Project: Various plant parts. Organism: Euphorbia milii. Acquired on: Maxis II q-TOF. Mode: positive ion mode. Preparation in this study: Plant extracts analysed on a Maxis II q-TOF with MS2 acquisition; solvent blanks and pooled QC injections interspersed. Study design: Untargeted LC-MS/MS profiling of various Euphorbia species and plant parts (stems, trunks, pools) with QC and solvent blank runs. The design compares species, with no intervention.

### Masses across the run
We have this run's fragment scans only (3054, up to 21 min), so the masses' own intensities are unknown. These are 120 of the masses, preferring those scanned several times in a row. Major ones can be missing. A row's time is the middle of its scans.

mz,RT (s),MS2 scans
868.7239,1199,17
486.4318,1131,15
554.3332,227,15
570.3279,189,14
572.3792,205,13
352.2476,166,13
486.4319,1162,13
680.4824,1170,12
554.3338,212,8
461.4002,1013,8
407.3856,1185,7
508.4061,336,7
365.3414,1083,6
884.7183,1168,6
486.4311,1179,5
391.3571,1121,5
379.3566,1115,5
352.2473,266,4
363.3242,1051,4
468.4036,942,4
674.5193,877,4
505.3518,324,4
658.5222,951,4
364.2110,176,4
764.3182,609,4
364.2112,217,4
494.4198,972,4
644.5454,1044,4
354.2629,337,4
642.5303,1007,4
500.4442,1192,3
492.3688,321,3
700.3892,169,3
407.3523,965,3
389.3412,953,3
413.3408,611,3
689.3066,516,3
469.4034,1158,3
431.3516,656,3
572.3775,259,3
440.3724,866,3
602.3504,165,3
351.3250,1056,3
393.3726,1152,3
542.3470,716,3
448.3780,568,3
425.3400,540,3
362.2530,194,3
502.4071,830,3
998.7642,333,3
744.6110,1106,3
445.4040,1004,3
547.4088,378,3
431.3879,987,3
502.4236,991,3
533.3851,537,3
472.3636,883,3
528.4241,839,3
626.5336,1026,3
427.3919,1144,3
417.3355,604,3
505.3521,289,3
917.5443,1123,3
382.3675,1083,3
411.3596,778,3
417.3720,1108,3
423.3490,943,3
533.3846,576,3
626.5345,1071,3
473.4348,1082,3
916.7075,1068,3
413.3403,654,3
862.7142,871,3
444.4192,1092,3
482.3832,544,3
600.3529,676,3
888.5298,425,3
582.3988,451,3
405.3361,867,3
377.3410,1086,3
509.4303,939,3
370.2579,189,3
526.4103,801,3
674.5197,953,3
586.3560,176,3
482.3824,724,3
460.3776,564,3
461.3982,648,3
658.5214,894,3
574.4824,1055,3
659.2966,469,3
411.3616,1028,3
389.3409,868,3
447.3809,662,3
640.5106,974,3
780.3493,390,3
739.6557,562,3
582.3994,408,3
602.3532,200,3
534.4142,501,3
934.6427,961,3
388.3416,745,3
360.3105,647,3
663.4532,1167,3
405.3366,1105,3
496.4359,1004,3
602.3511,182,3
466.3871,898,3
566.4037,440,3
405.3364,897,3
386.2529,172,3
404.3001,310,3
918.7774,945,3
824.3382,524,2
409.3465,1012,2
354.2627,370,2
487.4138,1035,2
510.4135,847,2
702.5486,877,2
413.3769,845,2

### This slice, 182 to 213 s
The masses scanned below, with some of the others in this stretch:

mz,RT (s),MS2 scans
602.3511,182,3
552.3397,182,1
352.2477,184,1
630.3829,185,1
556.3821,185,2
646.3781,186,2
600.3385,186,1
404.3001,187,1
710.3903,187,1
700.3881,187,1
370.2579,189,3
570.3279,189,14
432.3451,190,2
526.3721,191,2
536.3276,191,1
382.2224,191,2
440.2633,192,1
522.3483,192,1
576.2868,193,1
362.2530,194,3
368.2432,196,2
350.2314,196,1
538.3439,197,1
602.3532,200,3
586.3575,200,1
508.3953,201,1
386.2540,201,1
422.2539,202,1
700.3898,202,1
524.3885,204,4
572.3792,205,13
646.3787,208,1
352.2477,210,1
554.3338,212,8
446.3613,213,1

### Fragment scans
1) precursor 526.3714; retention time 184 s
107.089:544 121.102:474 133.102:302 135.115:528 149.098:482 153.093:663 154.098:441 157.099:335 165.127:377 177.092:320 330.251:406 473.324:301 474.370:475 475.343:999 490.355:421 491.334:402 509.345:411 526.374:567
Mass differences fit NH3 to 509.345, H2O + NH3 to 491.334.

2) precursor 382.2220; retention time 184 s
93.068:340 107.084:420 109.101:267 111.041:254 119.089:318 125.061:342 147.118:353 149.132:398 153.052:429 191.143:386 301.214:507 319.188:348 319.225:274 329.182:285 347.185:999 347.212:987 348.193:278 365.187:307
Best ion formula, uncertain: C20H32NO6+.
Annotated peaks: 93.068 C7H9+ | 107.084 C8H11+ | 109.101 C8H13+ | 125.061 C7H9O2+ | 147.118 C11H15+ | 191.143 C13H19O+ (loss of C7H13NO5) | 319.188 C19H27O4+ (loss of CH5NO2) | 347.185 C20H27O5+ (loss of H2O + NH3)

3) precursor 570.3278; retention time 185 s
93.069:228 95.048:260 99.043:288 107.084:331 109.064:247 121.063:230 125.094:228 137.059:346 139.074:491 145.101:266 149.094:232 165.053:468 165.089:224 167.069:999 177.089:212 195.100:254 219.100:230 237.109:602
Best ion formula, uncertain: C29H48NO10+.
Annotated peaks: 93.069 C7H9+ | 95.048 C6H7O+ | 99.043 C5H7O2+ | 107.084 C8H11+ | 109.064 C7H9O+ | 121.063 C8H9O+ | 125.094 C8H13O+ | 137.059 C8H9O2+ | 139.074 C8H11O2+ | 145.101 C11H13+ | 149.094 C10H13O+ | 165.053 C9H9O3+ | 165.089 C10H13O2+ | 167.069 C9H11O3+ | 177.089 C11H13O2+ | 195.100 C11H15O3+ | 219.100 C13H15O3+ | 237.109 C13H17O4+

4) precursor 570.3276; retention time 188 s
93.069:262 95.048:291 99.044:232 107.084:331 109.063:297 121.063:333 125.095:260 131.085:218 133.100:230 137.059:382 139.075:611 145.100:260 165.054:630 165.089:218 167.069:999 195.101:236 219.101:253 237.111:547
Best ion formula, uncertain: C29H48NO10+.
Annotated peaks: 93.069 C7H9+ | 95.048 C6H7O+ | 99.044 C5H7O2+ | 107.084 C8H11+ | 109.063 C7H9O+ | 121.063 C8H9O+ | 125.095 C8H13O+ | 131.085 C10H11+ | 137.059 C8H9O2+ | 139.075 C8H11O2+ | 145.100 C11H13+ | 165.054 C9H9O3+ | 165.089 C10H13O2+ | 167.069 C9H11O3+ | 195.101 C11H15O3+ | 219.101 C13H15O3+ | 237.111 C13H17O4+

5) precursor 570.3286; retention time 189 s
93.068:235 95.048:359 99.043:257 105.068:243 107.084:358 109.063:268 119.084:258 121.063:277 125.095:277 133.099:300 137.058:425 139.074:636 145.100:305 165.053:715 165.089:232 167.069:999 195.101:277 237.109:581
Best ion formula, uncertain: C29H48NO10+.
Annotated peaks: 93.068 C7H9+ | 95.048 C6H7O+ | 99.043 C5H7O2+ | 105.068 C8H9+ | 107.084 C8H11+ | 109.063 C7H9O+ | 119.084 C9H11+ | 121.063 C8H9O+ | 125.095 C8H13O+ | 137.058 C8H9O2+ | 139.074 C8H11O2+ | 145.100 C11H13+ | 165.053 C9H9O3+ | 167.069 C9H11O3+ | 195.101 C11H15O3+ | 237.109 C13H17O4+

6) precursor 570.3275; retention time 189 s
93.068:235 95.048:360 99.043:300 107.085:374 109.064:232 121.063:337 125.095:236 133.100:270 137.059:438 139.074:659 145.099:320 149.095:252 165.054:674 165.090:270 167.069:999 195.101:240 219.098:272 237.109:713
Best ion formula, uncertain: C29H48NO10+.
Annotated peaks: 93.068 C7H9+ | 95.048 C6H7O+ | 99.043 C5H7O2+ | 107.085 C8H11+ | 109.064 C7H9O+ | 121.063 C8H9O+ | 125.095 C8H13O+ | 137.059 C8H9O2+ | 139.074 C8H11O2+ | 149.095 C10H13O+ | 165.054 C9H9O3+ | 165.090 C10H13O2+ | 167.069 C9H11O3+ | 195.101 C11H15O3+ | 237.109 C13H17O4+

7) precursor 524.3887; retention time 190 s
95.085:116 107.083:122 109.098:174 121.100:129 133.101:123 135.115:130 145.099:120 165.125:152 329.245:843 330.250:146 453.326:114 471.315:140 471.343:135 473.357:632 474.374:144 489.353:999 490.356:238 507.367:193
Best ion formula, uncertain: C30H54NO6+. This scan alone may not settle the call. Some main peaks are unassigned, so the spectrum may be mixed.

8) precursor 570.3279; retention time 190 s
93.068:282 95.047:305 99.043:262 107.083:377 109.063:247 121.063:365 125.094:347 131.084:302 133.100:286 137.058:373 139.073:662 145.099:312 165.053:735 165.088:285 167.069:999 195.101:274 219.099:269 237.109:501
Best ion formula, uncertain: C29H48NO10+.
Annotated peaks: 93.068 C7H9+ | 95.047 C6H7O+ | 99.043 C5H7O2+ | 109.063 C7H9O+ | 121.063 C8H9O+ | 131.084 C10H11+ | 137.058 C8H9O2+ | 139.073 C8H11O2+ | 145.099 C11H13+ | 165.053 C9H9O3+ | 167.069 C9H11O3+ | 195.101 C11H15O3+ | 219.099 C13H15O3+ | 237.109 C13H17O4+

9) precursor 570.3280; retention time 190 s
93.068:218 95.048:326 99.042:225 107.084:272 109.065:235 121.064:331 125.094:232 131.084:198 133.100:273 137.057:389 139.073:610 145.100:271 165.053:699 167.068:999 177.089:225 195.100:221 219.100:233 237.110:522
Best ion formula, uncertain: C29H48NO10+.
Annotated peaks: 93.068 C7H9+ | 95.048 C6H7O+ | 99.042 C5H7O2+ | 107.084 C8H11+ | 109.065 C7H9O+ | 121.064 C8H9O+ | 125.094 C8H13O+ | 131.084 C10H11+ | 139.073 C8H11O2+ | 145.100 C11H13+ | 165.053 C9H9O3+ | 167.068 C9H11O3+ | 177.089 C11H13O2+ | 195.100 C11H15O3+ | 219.100 C13H15O3+ | 237.110 C13H17O4+

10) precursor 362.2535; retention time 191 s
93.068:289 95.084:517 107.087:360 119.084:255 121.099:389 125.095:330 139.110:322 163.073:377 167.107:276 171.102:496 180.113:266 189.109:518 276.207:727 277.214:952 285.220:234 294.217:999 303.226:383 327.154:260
Ion C18H36NO6+, likely [M+NH4]+ of C18H32O6; structure open.

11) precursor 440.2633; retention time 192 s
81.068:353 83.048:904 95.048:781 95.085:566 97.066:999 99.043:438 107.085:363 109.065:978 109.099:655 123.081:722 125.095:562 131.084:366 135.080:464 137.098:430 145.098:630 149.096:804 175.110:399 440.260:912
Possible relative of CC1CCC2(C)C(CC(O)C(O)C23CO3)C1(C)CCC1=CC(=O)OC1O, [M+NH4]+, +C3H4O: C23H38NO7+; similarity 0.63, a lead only. Formula candidates: C21H39NNaO7+ 0.11. Small ions: 137.098 C9H13O+.

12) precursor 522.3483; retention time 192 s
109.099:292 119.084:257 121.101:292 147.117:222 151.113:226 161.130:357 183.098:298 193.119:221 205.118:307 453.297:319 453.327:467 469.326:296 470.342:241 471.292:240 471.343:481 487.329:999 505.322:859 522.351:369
Mass differences fit NH3 to 505.322.

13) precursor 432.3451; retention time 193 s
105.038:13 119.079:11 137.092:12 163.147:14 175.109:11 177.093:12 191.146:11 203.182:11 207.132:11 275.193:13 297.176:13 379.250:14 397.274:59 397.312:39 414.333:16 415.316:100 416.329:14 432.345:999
Best ion formula, uncertain: C27H46NO3+.

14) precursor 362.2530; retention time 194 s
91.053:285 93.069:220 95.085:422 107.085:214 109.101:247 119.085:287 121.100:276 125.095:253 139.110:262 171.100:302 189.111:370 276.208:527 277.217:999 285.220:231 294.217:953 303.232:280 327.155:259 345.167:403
Ion C18H36NO6+, likely [M+NH4]+ of C18H32O6; structure open.
Annotated peaks: 91.053 C7H7+ | 93.069 C7H9+ | 95.085 C7H11+ | 107.085 C8H11+ | 109.101 C8H13+ | 119.085 C9H11+ | 125.095 C8H13O+ | 139.110 C9H15O+ | 171.100 C9H15O3+ (loss of C9H21NO3) | 189.111 C9H17O4+ (loss of C9H19NO2)

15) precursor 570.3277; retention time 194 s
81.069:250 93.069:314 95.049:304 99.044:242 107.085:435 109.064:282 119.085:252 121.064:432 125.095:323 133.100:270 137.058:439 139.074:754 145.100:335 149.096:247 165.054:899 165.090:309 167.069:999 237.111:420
Best ion formula, uncertain: C29H48NO10+.
Annotated peaks: 81.069 C6H9+ | 93.069 C7H9+ | 95.049 C6H7O+ | 99.044 C5H7O2+ | 107.085 C8H11+ | 109.064 C7H9O+ | 119.085 C9H11+ | 121.064 C8H9O+ | 125.095 C8H13O+ | 137.058 C8H9O2+ | 139.074 C8H11O2+ | 145.100 C11H13+ | 149.096 C10H13O+ | 165.054 C9H9O3+ | 165.090 C10H13O2+ | 167.069 C9H11O3+ | 237.111 C13H17O4+

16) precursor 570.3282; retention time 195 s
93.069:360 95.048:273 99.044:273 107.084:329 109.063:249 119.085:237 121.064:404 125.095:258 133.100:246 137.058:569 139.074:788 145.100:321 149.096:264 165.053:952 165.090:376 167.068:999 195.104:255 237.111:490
Best ion formula, uncertain: C29H48NO10+.
Annotated peaks: 93.069 C7H9+ | 95.048 C6H7O+ | 99.044 C5H7O2+ | 107.084 C8H11+ | 109.063 C7H9O+ | 119.085 C9H11+ | 121.064 C8H9O+ | 125.095 C8H13O+ | 137.058 C8H9O2+ | 139.074 C8H11O2+ | 145.100 C11H13+ | 149.096 C10H13O+ | 165.053 C9H9O3+ | 165.090 C10H13O2+ | 167.068 C9H11O3+ | 237.111 C13H17O4+

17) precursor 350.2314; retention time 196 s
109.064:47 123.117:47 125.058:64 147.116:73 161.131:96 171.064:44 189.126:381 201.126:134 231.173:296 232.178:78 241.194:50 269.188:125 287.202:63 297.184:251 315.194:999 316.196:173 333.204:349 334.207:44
Ion C20H32NO4+, likely [M+NH4]+ of C20H28O4; structure open.
Annotated peaks: 109.064 C7H9O+ | 123.117 C9H15+ | 125.058 C7H9O2+ | 147.116 C11H15+ | 171.064 C8H11O4+ (loss of C12H21N) | 189.126 C13H17O+ (loss of C7H15NO3) | 201.126 C14H17O+ (loss of C6H15NO3) | 231.173 C16H23O+ (loss of C4H9NO3) | 241.194 C18H25+ (loss of C2H7NO4) | 269.188 C19H25O+ | 287.202 C19H27O2+ (loss of CH5NO2) | 297.184 C20H25O2+ (loss of 2 H2O + NH3) | 315.194 C20H27O3+ (loss of H2O + NH3) | 333.204 C20H29O4+ (loss of NH3)

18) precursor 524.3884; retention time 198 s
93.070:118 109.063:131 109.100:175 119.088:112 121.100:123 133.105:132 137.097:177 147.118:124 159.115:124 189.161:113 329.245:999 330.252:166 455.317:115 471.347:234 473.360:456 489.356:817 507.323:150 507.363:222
Ion C30H54NO6+, likely [M+NH4]+ of C30H50O6; structure open. This scan alone may not settle the call.
Annotated peaks: 93.070 C7H9+ | 109.063 C7H9O+ | 109.100 C8H13+ | 137.097 C9H13O+ | 147.118 C11H15+ | 159.115 C12H15+ | 189.161 C14H21+ | 471.347 C30H47O4+ (loss of 2 H2O + NH3) | 489.356 C30H49O5+ (loss of H2O + NH3) | 507.363 C30H51O6+ (loss of NH3)

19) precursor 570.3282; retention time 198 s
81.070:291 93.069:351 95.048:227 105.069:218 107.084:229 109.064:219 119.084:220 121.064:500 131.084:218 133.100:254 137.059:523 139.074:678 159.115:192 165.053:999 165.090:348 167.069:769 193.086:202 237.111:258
Best ion formula, uncertain: C29H48NO10+.
Annotated peaks: 81.070 C6H9+ | 93.069 C7H9+ | 95.048 C6H7O+ | 105.069 C8H9+ | 107.084 C8H11+ | 109.064 C7H9O+ | 119.084 C9H11+ | 121.064 C8H9O+ | 131.084 C10H11+ | 137.059 C8H9O2+ | 139.074 C8H11O2+ | 159.115 C12H15+ | 165.053 C9H9O3+ | 165.090 C10H13O2+ | 167.069 C9H11O3+ | 193.086 C11H13O3+ | 237.111 C13H17O4+

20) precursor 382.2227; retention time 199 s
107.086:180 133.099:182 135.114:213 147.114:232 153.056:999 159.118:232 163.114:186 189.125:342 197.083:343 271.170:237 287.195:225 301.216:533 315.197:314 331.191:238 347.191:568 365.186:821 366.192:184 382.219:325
Small ions: 107.086 C8H11+.

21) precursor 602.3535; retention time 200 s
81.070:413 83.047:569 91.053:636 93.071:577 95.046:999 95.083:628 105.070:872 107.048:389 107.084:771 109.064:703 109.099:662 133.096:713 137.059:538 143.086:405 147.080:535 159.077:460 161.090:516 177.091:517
Small ions: 93.071 C7H9+.

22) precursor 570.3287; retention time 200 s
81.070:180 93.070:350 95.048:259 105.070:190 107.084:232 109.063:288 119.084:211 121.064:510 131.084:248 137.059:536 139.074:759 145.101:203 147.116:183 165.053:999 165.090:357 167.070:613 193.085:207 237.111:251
Best ion formula, uncertain: C29H48NO10+.
Annotated peaks: 81.070 C6H9+ | 93.070 C7H9+ | 95.048 C6H7O+ | 105.070 C8H9+ | 107.084 C8H11+ | 109.063 C7H9O+ | 119.084 C9H11+ | 121.064 C8H9O+ | 131.084 C10H11+ | 137.059 C8H9O2+ | 139.074 C8H11O2+ | 145.101 C11H13+ | 147.116 C11H15+ | 165.053 C9H9O3+ | 165.090 C10H13O2+ | 167.070 C9H11O3+ | 193.085 C11H13O3+ | 237.111 C13H17O4+

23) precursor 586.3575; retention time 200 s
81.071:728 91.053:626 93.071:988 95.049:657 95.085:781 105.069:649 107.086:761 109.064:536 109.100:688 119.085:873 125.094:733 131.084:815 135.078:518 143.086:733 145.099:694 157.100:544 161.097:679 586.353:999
Best ion formula, uncertain: C30H52NO10+. Another ion of the same compound would help confirm this.
Annotated peaks: 81.071 C6H9+ | 91.053 C7H7+ | 93.071 C7H9+ | 95.049 C6H7O+ | 95.085 C7H11+ | 105.069 C8H9+ | 107.086 C8H11+ | 109.064 C7H9O+ | 109.100 C8H13+ | 119.085 C9H11+ | 131.084 C10H11+ | 135.078 C9H11O+ | 143.086 C11H11+ | 157.100 C12H13+ | 161.097 C11H13O+ | 586.353 C30H52NO10+ precursor

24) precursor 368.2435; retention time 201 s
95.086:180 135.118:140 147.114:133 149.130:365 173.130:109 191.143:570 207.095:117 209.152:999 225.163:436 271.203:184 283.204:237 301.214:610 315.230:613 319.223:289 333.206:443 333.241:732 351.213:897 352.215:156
Best ion formula, uncertain: C20H34NO5+.
Annotated peaks: 95.086 C7H11+ | 135.118 C10H15+ | 173.130 C13H17+ (loss of C7H17NO5) | 191.143 C13H19O+ (loss of C7H15NO4) | 209.152 C13H21O2+ (loss of C7H13NO3) | 225.163 C17H21+ | 271.203 C19H27O+ | 333.206 C20H29O4+ (loss of H2O + NH3) | 351.213 C20H31O5+ (loss of NH3)

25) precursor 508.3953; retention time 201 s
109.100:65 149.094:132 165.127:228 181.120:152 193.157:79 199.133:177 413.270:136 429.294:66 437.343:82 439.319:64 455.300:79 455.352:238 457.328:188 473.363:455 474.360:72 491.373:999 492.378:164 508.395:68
Best ion formula, uncertain: C30H54NO5+. This scan alone may not settle the call.
Annotated peaks: 109.100 C8H13+ | 149.094 C10H13O+ | 165.127 C11H17O+ | 181.120 C11H17O2+ | 193.157 C13H21O+ | 199.133 C11H19O3+ | 437.343 C30H45O2+ | 455.352 C30H47O3+ (loss of 2 H2O + NH3) | 473.363 C30H49O4+ (loss of H2O + NH3) | 474.360 C29H48NO4+ | 491.373 C30H51O5+ (loss of NH3) | 508.395 C30H54NO5+ precursor

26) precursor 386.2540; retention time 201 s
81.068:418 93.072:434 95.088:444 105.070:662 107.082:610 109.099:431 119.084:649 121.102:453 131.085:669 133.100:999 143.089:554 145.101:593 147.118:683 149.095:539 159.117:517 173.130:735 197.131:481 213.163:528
Best ion formula, uncertain: C20H36NO6+.
Annotated peaks: 81.068 C6H9+ | 105.070 C8H9+ | 109.099 C8H13+ | 119.084 C9H11+ | 131.085 C10H11+ | 145.101 C11H13+ | 147.118 C11H15+ | 149.095 C10H13O+ | 159.117 C12H15+ | 173.130 C13H17+ | 197.131 C15H17+

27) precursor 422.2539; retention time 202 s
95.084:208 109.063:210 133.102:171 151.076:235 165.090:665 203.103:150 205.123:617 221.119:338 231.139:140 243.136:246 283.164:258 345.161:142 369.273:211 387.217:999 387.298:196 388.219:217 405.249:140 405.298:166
Mass differences fit H2O + NH3 to 387.217.

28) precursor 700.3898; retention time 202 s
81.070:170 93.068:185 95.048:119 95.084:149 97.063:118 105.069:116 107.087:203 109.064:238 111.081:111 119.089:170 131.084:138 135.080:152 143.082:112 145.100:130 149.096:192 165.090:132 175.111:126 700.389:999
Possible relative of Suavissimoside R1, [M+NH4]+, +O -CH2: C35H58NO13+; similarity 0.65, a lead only. Small ions: 107.087 C8H11+.

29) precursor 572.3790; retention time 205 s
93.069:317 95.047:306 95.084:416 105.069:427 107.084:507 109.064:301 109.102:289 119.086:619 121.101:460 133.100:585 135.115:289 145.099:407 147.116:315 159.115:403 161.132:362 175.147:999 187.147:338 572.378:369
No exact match. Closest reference: a known compound, C=C1C(OC2OC(CO)C(O)C(O)C2O)CC2C(C)(C)C(O)CCC2(C)C1CCC(C)=CCO ([M+NH4]+ 502.3374), shifted by +70.0419 (+C4H6O). 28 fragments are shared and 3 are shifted. Likely C30H50O9, observed as [M+NH4]+. Treat the relationship as a lead only.
Annotated peaks: 93.069 C7H9+ | 95.084 C7H11+ | 105.069 C8H9+ | 107.084 C8H11+ | 109.102 C8H13+ | 119.086 C9H11+ | 135.115 C10H15+ | 145.099 C11H13+ | 147.116 C11H15+ | 159.115 C12H15+ | 175.147 C13H19+ | 187.147 C14H19+ | 572.378 C30H54NO9+ precursor

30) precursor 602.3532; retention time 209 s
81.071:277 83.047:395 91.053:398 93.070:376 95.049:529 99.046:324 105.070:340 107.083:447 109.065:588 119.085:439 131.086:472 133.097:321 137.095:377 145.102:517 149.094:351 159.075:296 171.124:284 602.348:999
Small ions: 93.070 C7H9+, 81.071 C6H9+.

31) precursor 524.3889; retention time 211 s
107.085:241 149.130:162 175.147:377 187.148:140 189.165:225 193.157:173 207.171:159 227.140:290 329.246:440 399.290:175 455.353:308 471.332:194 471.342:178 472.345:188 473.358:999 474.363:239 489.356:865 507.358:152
Ion C30H54NO6+, likely [M+NH4]+ of C30H50O6; structure open. This scan alone may not settle the call.
Annotated peaks: 107.085 C8H11+ | 175.147 C13H19+ | 187.148 C14H19+ | 189.165 C14H21+ | 193.157 C13H21O+ | 227.140 C16H19O+ | 471.342 C30H47O4+ (loss of 2 H2O + NH3) | 472.345 C29H46NO4+ | 489.356 C30H49O5+ (loss of H2O + NH3)

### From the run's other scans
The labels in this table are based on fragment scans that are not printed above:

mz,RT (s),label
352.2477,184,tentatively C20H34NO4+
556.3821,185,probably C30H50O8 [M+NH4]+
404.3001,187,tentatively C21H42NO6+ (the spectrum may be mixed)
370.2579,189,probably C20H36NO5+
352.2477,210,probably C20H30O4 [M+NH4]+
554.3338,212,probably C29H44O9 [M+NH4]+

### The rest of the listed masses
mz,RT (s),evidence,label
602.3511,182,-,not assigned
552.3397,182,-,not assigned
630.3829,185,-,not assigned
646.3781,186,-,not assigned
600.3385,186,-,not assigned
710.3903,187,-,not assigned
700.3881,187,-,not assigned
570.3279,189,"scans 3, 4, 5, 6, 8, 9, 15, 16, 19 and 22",tentatively C29H48NO10+
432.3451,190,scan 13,tentatively C27H46NO3+
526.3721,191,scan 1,not assigned
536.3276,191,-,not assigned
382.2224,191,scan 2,tentatively C20H32NO6+
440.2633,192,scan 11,not assigned
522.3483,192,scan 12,not assigned
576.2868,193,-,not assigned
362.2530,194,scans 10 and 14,probably C18H32O6 [M+NH4]+
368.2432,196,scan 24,tentatively C20H34NO5+
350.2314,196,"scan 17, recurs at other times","probably C20H28O4 [M+NH4]+ (perhaps background, or a peak's tail)"
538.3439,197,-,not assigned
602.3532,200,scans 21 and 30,not assigned
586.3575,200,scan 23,tentatively C30H52NO10+
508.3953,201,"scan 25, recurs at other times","tentatively C30H54NO5+ (perhaps background, or a peak's tail)"
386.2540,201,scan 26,tentatively C20H36NO6+
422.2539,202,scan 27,not assigned
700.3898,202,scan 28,not assigned
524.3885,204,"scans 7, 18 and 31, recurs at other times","probably C30H50O6 [M+NH4]+ (perhaps background, or a peak's tail)"
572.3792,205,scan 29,probably C30H50O9 [M+NH4]+
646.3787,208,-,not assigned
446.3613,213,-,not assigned